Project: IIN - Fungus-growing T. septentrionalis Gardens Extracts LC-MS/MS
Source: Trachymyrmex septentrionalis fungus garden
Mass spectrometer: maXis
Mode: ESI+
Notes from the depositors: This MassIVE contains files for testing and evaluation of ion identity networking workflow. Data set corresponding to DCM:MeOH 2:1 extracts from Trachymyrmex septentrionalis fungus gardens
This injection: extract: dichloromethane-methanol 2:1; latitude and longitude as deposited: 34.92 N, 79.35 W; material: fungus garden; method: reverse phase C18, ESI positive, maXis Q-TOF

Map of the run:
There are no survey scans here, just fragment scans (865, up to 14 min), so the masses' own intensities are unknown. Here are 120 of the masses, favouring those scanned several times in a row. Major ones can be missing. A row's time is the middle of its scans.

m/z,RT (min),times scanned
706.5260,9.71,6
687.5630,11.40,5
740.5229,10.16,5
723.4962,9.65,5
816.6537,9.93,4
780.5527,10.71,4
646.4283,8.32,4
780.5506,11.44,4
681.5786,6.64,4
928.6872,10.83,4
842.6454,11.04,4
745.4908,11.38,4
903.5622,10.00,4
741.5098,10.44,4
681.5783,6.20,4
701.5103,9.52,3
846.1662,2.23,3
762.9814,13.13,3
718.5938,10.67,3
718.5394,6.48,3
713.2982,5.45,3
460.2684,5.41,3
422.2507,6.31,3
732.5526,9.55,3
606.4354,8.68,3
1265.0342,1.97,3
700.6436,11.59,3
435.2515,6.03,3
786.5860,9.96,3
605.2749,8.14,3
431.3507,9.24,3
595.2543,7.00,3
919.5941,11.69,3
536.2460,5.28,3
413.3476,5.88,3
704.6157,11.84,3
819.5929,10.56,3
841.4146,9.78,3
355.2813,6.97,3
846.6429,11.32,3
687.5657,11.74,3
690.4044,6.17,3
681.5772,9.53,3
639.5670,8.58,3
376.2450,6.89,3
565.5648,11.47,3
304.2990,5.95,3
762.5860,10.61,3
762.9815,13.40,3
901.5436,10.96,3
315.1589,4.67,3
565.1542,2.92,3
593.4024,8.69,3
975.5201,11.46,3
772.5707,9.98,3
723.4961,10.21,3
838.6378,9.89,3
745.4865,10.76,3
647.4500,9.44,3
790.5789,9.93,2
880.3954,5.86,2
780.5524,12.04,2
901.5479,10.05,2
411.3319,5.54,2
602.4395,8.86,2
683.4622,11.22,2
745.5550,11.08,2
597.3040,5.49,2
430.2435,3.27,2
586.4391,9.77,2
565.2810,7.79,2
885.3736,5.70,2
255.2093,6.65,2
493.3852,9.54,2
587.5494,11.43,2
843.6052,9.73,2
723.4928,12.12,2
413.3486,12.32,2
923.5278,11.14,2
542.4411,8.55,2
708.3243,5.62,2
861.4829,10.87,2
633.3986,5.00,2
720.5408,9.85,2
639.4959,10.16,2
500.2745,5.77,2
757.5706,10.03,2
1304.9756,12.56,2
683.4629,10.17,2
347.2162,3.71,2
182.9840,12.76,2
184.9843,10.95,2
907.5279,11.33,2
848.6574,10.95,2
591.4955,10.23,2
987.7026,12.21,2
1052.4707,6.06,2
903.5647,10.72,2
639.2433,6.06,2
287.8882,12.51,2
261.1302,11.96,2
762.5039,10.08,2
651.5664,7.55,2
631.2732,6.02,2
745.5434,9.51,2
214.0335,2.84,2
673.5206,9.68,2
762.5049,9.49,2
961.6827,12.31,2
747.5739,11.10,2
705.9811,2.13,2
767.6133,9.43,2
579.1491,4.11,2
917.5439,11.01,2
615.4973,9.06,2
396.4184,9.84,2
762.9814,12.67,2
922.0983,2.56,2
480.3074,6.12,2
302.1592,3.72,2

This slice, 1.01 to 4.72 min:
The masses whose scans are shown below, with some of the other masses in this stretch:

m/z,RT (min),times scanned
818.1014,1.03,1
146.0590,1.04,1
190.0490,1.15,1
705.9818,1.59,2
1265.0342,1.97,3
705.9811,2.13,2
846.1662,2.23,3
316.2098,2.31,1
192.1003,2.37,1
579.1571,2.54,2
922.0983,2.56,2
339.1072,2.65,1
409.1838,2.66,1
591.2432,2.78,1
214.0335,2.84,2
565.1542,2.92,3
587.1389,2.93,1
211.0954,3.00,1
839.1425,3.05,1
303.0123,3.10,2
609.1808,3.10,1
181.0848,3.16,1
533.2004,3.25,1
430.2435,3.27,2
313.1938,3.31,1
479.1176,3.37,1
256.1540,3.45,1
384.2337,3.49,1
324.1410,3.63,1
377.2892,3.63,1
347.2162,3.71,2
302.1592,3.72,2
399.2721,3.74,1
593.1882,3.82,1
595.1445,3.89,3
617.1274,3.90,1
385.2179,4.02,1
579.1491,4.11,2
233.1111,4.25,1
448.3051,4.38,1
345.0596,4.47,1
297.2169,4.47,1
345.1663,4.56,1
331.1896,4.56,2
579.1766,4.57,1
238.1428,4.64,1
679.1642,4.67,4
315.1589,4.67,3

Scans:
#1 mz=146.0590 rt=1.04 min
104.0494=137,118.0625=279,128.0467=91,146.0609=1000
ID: The ion is C9H8NO+.

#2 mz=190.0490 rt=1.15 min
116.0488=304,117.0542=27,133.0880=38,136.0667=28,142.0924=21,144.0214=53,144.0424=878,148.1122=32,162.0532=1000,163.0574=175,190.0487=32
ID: Mass differences fit CO to 162.0532, C2H2O3 to 116.0488. No formula scored well. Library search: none.

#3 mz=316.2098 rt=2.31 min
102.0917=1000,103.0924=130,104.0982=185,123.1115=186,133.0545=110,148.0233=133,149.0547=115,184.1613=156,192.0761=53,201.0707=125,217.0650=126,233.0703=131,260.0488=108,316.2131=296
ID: The ion is C16H30NO5+. A better scan would help confirm this.

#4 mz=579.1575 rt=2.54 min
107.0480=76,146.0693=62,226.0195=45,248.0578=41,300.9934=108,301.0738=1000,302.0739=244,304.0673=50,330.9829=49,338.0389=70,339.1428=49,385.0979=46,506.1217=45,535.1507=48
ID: Ranked ion formulas (unconfirmed): C27H28N2NaO11+, score 0.13. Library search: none.

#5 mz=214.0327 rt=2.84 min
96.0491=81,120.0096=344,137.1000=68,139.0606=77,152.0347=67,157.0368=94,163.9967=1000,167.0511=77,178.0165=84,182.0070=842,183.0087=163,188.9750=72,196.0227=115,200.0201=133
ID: C8H8NO6+; most likely C8H7NO6 as [M+H]+. No structure assigned. A better scan would help confirm this. Estimated probability 0.93.
Peak assignments:
  152.0347 = C7H6NO3+ (loss of CH2O3)
  182.0070 = C7H4NO5+ (loss of CH4O)
  196.0227 = C8H6NO5+ (loss of H2O)
  200.0201 = C7H6NO6+ (loss of CH2)

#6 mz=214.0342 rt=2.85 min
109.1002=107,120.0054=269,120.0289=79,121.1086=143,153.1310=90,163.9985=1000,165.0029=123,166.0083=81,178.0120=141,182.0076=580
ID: C8H8NO6+; most likely C8H7NO6 as [M+H]+. No structure assigned. Estimated probability 0.96.
Peak assignments:
  182.0076 = C7H4NO5+ (loss of CH4O)

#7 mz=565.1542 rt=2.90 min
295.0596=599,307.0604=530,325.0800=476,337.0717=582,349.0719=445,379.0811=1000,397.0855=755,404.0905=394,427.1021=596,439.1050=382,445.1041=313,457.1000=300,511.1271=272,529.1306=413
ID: The ion is C26H29O14+. Estimated probability 1.00.
Peak assignments:
  295.0596 = C17H11O5+
  307.0604 = C18H11O5+
  337.0717 = C19H13O6+
  427.1021 = C22H19O9+ (loss of C4H10O5)
  457.1000 = C19H21O13+ (loss of C7H8O)
  511.1271 = C26H23O11+ (loss of 3 H2O)
  529.1306 = C26H25O12+ (loss of 2 H2O)

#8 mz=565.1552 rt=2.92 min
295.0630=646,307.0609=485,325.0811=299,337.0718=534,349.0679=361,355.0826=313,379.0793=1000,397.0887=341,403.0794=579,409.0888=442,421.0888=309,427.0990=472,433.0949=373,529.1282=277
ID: The ion is C26H29O14+. Estimated probability 1.00.
Peak assignments:
  307.0609 = C18H11O5+
  337.0718 = C19H13O6+
  355.0826 = C19H15O7+
  397.0887 = C21H17O8+ (loss of C5H12O6)
  403.0794 = C23H15O7+
  421.0888 = C23H17O8+
  427.0990 = C22H19O9+ (loss of C4H10O5)

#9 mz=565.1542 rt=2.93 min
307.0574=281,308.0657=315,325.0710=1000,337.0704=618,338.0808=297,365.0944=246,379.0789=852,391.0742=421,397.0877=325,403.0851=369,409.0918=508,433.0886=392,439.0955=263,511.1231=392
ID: [M+H]+ of C26H28O14: Schaftoside, O=c1cc(-c2ccc(O)cc2)oc2c(C3OCC(O)C(O)C3O)c(O)c(C3OC(CO)C(O)C(O)C3O)c(O)c12, or an isomer much like it. Estimated probability 0.94.
Peak assignments:
  307.0574 = C18H11O5+
  325.0710 = C18H13O6+
  337.0704 = C19H13O6+
  365.0944 = C10H21O14+
  403.0851 = C16H19O12+ (loss of C10H10O2)
  433.0886 = C24H17O8+
  511.1231 = C26H23O11+ (loss of 3 H2O)
Candidates for C26H28O14 [M+H]+, with the chance of each:
  Schaftoside, O=c1cc(-c2ccc(O)cc2)oc2c(C3OCC(O)C(O)C3O)c(O)c(C3OC(CO)C(O)C(O)C3O)c(O)c12 (44%)
  Isoschaftoside, O=c1cc(-c2ccc(O)cc2)oc2c(C3OC(CO)C(O)C(O)C3O)c(O)c(C3OCC(O)C(O)C3O)c(O)c12 (29%)
  Apigenin 6-C-glucoside 8-C-arabinoside, O=c1cc(-c2ccc(O)cc2)oc2c(C3OC(CO)C(O)C3O)c(O)c(C3OC(CO)C(O)C(O)C3O)c(O)c12 (8%)
  O=c1cc(-c2ccc(O)cc2)oc2c(C3OC(CO)C(O)C(O)C3O)c(O)c(C3OC(CO)C(O)C3O)c(O)c12 (5%)
  O=c1c(C2OCC(O)C(O)C2O)c(-c2ccc(O)cc2)oc2cc(O)c(C3OC(CO)C(O)C(O)C3O)c(O)c12 (4%)
  none of these (10%)

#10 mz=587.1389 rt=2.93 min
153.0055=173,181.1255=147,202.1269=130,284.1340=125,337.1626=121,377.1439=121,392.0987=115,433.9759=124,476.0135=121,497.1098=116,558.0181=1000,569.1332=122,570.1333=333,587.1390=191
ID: Appears at about the same time as scan 9, and together they fit one molecule, C26H28O14, as [M+H]+ there and [M+Na]+ here. So this ion is probably C26H28NaO14+.

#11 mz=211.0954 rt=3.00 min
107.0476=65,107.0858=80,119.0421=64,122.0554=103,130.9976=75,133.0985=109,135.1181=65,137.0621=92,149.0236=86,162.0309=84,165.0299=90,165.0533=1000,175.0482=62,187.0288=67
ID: C11H15O4+; most likely C11H14O4 as [M+H]+. No structure assigned. Estimated probability 0.73.
Peak assignments:
  107.0858 = C8H11+ (loss of C3H4O4)
  149.0236 = C8H5O3+
  165.0533 = C9H9O3+ (loss of C2H6O)

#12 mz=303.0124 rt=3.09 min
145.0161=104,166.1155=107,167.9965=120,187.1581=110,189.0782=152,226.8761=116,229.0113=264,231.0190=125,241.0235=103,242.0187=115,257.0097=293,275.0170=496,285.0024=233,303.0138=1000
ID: Tentatively Ellagic acid, O=c1oc2c(O)c(O)cc3c(=O)oc4c(O)c(O)cc1c4c23 (C14H6O8, [M+H]+).

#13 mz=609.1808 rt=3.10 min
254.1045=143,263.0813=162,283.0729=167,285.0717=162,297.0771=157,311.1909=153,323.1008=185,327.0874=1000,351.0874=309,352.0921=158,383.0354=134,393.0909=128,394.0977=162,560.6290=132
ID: Ion formula probably C28H33O15+. Estimated probability 0.85.
Peak assignments:
  283.0729 = C20H11O2+
  297.0771 = C17H13O5+
  327.0874 = C18H15O6+
  351.0874 = C20H15O6+
Candidates for C28H32O15 [M+H]+, with the chance of each:
  Spinosin, COc1cc2oc(-c3ccc(O)cc3)cc(=O)c2c(O)c1C1OC(CO)C(O)C(O)C1OC1OC(CO)C(O)C(O)C1O (15%)
  none of these (85%)

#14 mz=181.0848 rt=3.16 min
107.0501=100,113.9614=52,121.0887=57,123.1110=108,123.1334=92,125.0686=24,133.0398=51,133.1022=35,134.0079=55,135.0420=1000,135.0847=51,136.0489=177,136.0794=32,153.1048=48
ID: Mass differences fit C2H6O to 135.0420. By mass alone: 107.0501 C7H7O+. No formula scored well. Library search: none.

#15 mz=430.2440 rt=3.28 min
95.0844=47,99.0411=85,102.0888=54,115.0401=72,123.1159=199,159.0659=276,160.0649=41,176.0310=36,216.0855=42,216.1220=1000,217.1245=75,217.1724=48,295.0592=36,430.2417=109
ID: Likely COC(=O)CCC(=O)OCCN1C(C)(C)CC(OC(=O)CCC(=O)OC)CC1(C)C (C21H35NO8, [M+H]+). Estimated probability 0.74.
Peak assignments:
  95.0844 = C7H11+
  115.0401 = C5H7O3+ (*C(=O)CCC(=O)OC)
  123.1159 = C9H15+
  159.0659 = C7H11O4+ (*CCOC(=O)CCC(=O)OC)
  216.0855 = C9H14NO5+
  216.1220 = C10H18NO4+
  430.2417 = C21H36NO8+ precursor
Candidates for C21H35NO8 [M+H]+, with the chance of each:
  COC(=O)CCC(=O)OCCN1C(C)(C)CC(OC(=O)CCC(=O)OC)CC1(C)C (74%)
  none of these (26%)

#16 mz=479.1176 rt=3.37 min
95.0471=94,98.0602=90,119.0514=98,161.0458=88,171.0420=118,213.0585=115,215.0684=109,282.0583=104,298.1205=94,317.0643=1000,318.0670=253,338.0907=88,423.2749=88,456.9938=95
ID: The ion is C22H23O12+. Estimated probability 1.00.
Peak assignments:
  213.0585 = C6H13O8+
  215.0684 = C13H11O3+
  317.0643 = C16H13O7+ (loss of C6H10O5)

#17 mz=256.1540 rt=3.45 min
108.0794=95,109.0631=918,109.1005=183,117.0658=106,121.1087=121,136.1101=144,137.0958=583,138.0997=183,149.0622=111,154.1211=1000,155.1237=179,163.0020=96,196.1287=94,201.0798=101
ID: Ion formula probably C13H22NO4+. Some main peaks are unassigned, so the spectrum may be mixed.

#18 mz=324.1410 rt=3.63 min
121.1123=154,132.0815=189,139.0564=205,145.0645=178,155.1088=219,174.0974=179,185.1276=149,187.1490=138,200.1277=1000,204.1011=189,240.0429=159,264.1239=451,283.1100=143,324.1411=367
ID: By mass alone: 132.0815 C9H10N+. No formula scored well. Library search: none.

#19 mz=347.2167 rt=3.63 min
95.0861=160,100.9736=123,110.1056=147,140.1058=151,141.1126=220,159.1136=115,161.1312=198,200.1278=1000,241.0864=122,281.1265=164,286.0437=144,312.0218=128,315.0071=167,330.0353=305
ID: Ion formula probably C16H31N2O6+.

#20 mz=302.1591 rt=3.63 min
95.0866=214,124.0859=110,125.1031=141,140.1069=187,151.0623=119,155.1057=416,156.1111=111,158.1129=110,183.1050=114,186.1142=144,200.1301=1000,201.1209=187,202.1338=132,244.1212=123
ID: Mass differences fit C6H10O5 to 140.1069. By mass alone: 95.0866 C7H11+. No formula scored well. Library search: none.

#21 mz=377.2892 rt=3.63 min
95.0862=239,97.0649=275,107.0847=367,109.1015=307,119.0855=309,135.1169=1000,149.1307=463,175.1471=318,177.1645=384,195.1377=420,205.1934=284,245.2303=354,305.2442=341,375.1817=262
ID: By mass alone: 135.1169 C10H15+, 119.0855 C9H11+, 109.1015 C8H13+, 95.0862 C7H11+. No formula scored well. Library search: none.

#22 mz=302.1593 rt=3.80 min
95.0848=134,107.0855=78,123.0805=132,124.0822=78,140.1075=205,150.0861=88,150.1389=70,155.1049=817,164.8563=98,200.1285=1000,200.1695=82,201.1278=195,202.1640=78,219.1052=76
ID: Ion formula probably C14H24NO6+. Estimated probability 0.60.
Peak assignments:
  95.0848 = C7H11+
  107.0855 = C8H11+ (loss of C6H13NO6)
  123.0805 = C8H11O+ (loss of C6H13NO5)
  140.1075 = C8H14NO+ (loss of C6H10O5)
  200.1285 = C10H18NO3+ (loss of C4H6O3)
Candidates for C14H23NO6 [M+H]+, with the chance of each:
  CC(=O)NC1C(OC(C)=O)OC(COC(C)=O)C(C)C1C (14%)
  CC(=O)OCOC(=O)C1CC(C)(C)N(OC(C)=O)C1(C)C (10%)
  none of these (76%)

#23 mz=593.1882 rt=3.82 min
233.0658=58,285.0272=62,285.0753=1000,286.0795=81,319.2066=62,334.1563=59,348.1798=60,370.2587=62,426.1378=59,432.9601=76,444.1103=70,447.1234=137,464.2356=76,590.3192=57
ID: [M+H]+ of C28H32O14; a weak lead is Acacetin-7-O-rutinoside, COc1ccc(-c2cc(=O)c3c(O)cc(OC4OC(COC5OC(C)C(O)C(O)C5O)C(O)C(O)C4O)cc3o2)cc1 or something close to it. Estimated probability 0.58.
Peak assignments:
  233.0658 = C9H13O7+
  285.0753 = C16H13O5+
  319.2066 = C23H27O+

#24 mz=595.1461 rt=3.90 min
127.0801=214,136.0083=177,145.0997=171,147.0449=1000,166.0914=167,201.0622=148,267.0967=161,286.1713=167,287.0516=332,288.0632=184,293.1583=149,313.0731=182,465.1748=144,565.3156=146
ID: [M+H]+ of C30H26O13; a weak lead is Tiliroside, O=C(C=Cc1ccc(O)cc1)OCC1OC(Oc2c(-c3ccc(O)cc3)oc3cc(O)cc(O)c3c2=O)C(O)C(O)C1O or something close to it.

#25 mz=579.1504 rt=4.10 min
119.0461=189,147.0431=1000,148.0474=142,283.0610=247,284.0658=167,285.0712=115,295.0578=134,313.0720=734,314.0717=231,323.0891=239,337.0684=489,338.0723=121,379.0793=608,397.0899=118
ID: C30H27O12+; most likely C30H26O12 as [M+H]+. No structure assigned. Estimated probability 0.99.
Peak assignments:
  147.0431 = C9H7O2+
  283.0610 = C16H11O5+
  295.0578 = C17H11O5+
  313.0720 = C17H13O6+
  323.0891 = C19H15O5+
  337.0684 = C19H13O6+
  379.0793 = C21H15O7+
  397.0899 = C21H17O8+ (loss of C9H10O4)
Candidates for C30H26O12 [M+H]+, with the chance of each:
  Vitexin 2''-O-p-coumarate, O=C(C=Cc1ccc(O)cc1)OC1C(c2c(O)cc(O)c3c(=O)cc(-c4ccc(O)cc4)oc23)OC(CO)C(O)C1O (23%)
  O=C(C=Cc1ccc(O)cc1)OCC1OC(c2c(O)cc3oc(-c4ccc(O)cc4)cc(=O)c3c2O)C(O)C(O)C1O (10%)
  O=C(C=Cc1ccc(O)cc1)OCC1OC(c2c(O)cc(O)c3c(=O)cc(-c4ccc(O)cc4)oc23)C(O)C(O)C1O (in silico) (7%)
  none of these (60%)

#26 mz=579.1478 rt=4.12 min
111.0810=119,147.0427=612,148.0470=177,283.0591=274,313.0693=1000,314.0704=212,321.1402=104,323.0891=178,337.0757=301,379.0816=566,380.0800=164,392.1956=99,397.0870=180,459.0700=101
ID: [M+H]+ of C30H26O12; a weak lead is O=C(C=Cc1ccc(O)cc1)OCC1OC(c2c(O)cc3oc(-c4ccc(O)cc4)cc(=O)c3c2O)C(O)C(O)C1O or something close to it. Estimated probability 0.51.
Peak assignments:
  111.0810 = C7H11O+
  147.0427 = C9H7O2+
  283.0591 = C16H11O5+
  313.0693 = C17H13O6+
  323.0891 = C19H15O5+
  337.0757 = C12H17O11+
  379.0816 = C21H15O7+
  459.0700 = C25H15O9+ (loss of C5H12O3)
Candidates for C30H26O12 [M+H]+, with the chance of each:
  O=C(C=Cc1ccc(O)cc1)OCC1OC(c2c(O)cc3oc(-c4ccc(O)cc4)cc(=O)c3c2O)C(O)C(O)C1O (22%)
  Vitexin 2''-O-p-coumarate, O=C(C=Cc1ccc(O)cc1)OC1C(c2c(O)cc(O)c3c(=O)cc(-c4ccc(O)cc4)oc23)OC(CO)C(O)C1O (7%)
  none of these (71%)

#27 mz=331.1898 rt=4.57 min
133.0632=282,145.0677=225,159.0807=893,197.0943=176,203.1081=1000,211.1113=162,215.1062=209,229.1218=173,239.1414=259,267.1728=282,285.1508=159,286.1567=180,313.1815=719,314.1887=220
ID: [M+H]+ of C20H26O4; probably 15-Hydroxy-7-oxodehydroabietic acid, CC(C)(O)c1ccc2c(c1)C(=O)CC1C(C)(C(=O)O)CCCC21C or a near isomer. Estimated probability 0.73.
Peak assignments:
  159.0807 = C11H11O+ (loss of C9H16O3)
  197.0943 = C14H13O+ (loss of C6H14O3)
  203.1081 = C13H15O2+ (loss of C7H12O2)
  211.1113 = C15H15O+ (loss of C5H12O3)
  215.1062 = C14H15O2+ (loss of C6H12O2)
  229.1218 = C15H17O2+ (loss of C5H10O2)
  239.1414 = C17H19O+ (loss of C3H8O3)
  267.1728 = C19H23O+ (loss of CH2O2 + H2O)
  285.1508 = C18H21O3+ (loss of C2H6O)
  313.1815 = C20H25O3+ (loss of H2O)
Candidates for C20H26O4 [M+H]+, with the chance of each:
  15-Hydroxy-7-oxodehydroabietic acid, CC(C)(O)c1ccc2c(c1)C(=O)CC1C(C)(C(=O)O)CCCC21C (45%)
  CC(CO)c1ccc2c(c1)C(=O)CC1C(C)(C(=O)O)CCCC21C (in silico) (3%)
  none of these (52%)

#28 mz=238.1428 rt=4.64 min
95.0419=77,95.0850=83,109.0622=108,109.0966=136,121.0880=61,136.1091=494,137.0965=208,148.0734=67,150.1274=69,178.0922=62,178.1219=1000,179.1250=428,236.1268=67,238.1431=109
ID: C13H20NO3+; most likely C13H19NO3 as [M+H]+. No structure assigned. A better scan would help confirm this. Estimated probability 0.82.
Peak assignments:
  95.0850 = C7H11+ (loss of C6H9NO3)
  137.0965 = C9H13O+ (loss of C4H7NO2)
  150.1274 = C10H16N+ (loss of C3H4O3)
  178.1219 = C11H16NO+ (loss of C2H4O2)
  238.1431 = C13H20NO3+ precursor

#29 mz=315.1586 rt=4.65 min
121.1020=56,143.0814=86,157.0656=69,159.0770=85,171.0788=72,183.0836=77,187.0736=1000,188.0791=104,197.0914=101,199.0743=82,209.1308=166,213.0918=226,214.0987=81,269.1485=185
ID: Ion formula probably C19H23O4+. A better scan would help confirm this.

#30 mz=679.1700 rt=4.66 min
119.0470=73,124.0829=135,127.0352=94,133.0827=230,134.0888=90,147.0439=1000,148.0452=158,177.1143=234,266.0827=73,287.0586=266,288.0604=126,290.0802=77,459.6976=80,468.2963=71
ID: No formula scored well. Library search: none.

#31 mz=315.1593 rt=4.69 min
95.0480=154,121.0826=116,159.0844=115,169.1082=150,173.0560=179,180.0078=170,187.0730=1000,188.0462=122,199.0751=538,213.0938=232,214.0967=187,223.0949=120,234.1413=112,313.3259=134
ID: C19H23O4+; most likely C19H22O4 as [M+H]+. No structure assigned. Some main peaks are unassigned, so the spectrum may be mixed.

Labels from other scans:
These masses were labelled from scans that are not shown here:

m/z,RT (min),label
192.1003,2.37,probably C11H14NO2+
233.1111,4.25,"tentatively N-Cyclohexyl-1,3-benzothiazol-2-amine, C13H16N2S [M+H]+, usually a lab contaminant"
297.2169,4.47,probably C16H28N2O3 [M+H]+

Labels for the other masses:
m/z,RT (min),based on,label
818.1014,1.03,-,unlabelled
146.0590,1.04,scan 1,probably C9H8NO+
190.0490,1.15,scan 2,unlabelled
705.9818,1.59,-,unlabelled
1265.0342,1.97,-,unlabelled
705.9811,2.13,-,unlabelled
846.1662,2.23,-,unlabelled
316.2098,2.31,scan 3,probably C16H30NO5+
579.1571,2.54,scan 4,unlabelled
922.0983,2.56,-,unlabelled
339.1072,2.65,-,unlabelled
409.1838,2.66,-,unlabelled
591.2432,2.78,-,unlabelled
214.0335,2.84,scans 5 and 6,probably C8H7NO6 [M+H]+
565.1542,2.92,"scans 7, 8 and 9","Schaftoside or an isomer, C26H28O14 [M+H]+"
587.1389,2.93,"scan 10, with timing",probably [M+Na]+ of the molecule that gives 565.1542 (Schaftoside or an isomer)
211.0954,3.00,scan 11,probably C11H14O4 [M+H]+
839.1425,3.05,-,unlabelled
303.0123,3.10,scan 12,"tentatively Ellagic acid, C14H6O8 [M+H]+"
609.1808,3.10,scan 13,tentatively C28H33O15+
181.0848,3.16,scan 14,unlabelled
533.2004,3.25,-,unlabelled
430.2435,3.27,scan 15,"likely COC(=O)CCC(=O)OCCN1C(C)(C)CC(OC(=O)CCC(=O)OC)CC1(C)C, C21H35NO8 [M+H]+, usually a lab contaminant"
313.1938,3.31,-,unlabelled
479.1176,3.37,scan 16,C22H23O12+
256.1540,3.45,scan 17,tentatively C13H22NO4+ (the spectrum may be mixed)
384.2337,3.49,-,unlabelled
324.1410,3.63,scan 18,unlabelled
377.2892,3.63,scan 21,unlabelled
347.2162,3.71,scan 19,tentatively C16H31N2O6+
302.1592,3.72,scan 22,tentatively C14H24NO6+
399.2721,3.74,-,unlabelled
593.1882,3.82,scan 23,"tentatively Acacetin-7-O-rutinoside or an isomer, C28H32O14 [M+H]+"
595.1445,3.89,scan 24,"tentatively Tiliroside or an isomer, C30H26O13 [M+H]+"
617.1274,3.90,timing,probably [M+Na]+ of the molecule that gives 595.1445 (tentatively Tiliroside or an isomer)
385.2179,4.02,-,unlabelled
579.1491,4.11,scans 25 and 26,"tentatively O=C(C=Cc1ccc(O)cc1)OCC1OC(c2c(O)cc3oc(-c4ccc(O)cc4)cc(=O)c3c2O)C(O)C(O)C1O or an isomer, C30H26O12 [M+H]+"
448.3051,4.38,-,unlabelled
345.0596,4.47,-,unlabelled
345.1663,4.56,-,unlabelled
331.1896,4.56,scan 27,"likely 15-Hydroxy-7-oxodehydroabietic acid or an isomer, C20H26O4 [M+H]+"
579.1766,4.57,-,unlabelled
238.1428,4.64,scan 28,probably C13H19NO3 [M+H]+
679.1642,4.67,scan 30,unlabelled
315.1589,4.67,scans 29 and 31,probably C19H22O4 [M+H]+ (the spectrum may be mixed)

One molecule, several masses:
- At 2.92 min, 2 masses probably come from one molecule, Schaftoside or an isomer (C26H28O14): 565.1542 [M+H]+ and 587.1389 [M+Na]+.
- At 3.89 min, 2 masses probably come from one molecule, tentatively Tiliroside or an isomer (C30H26O13): 595.1445 [M+H]+ and 617.1274 [M+Na]+.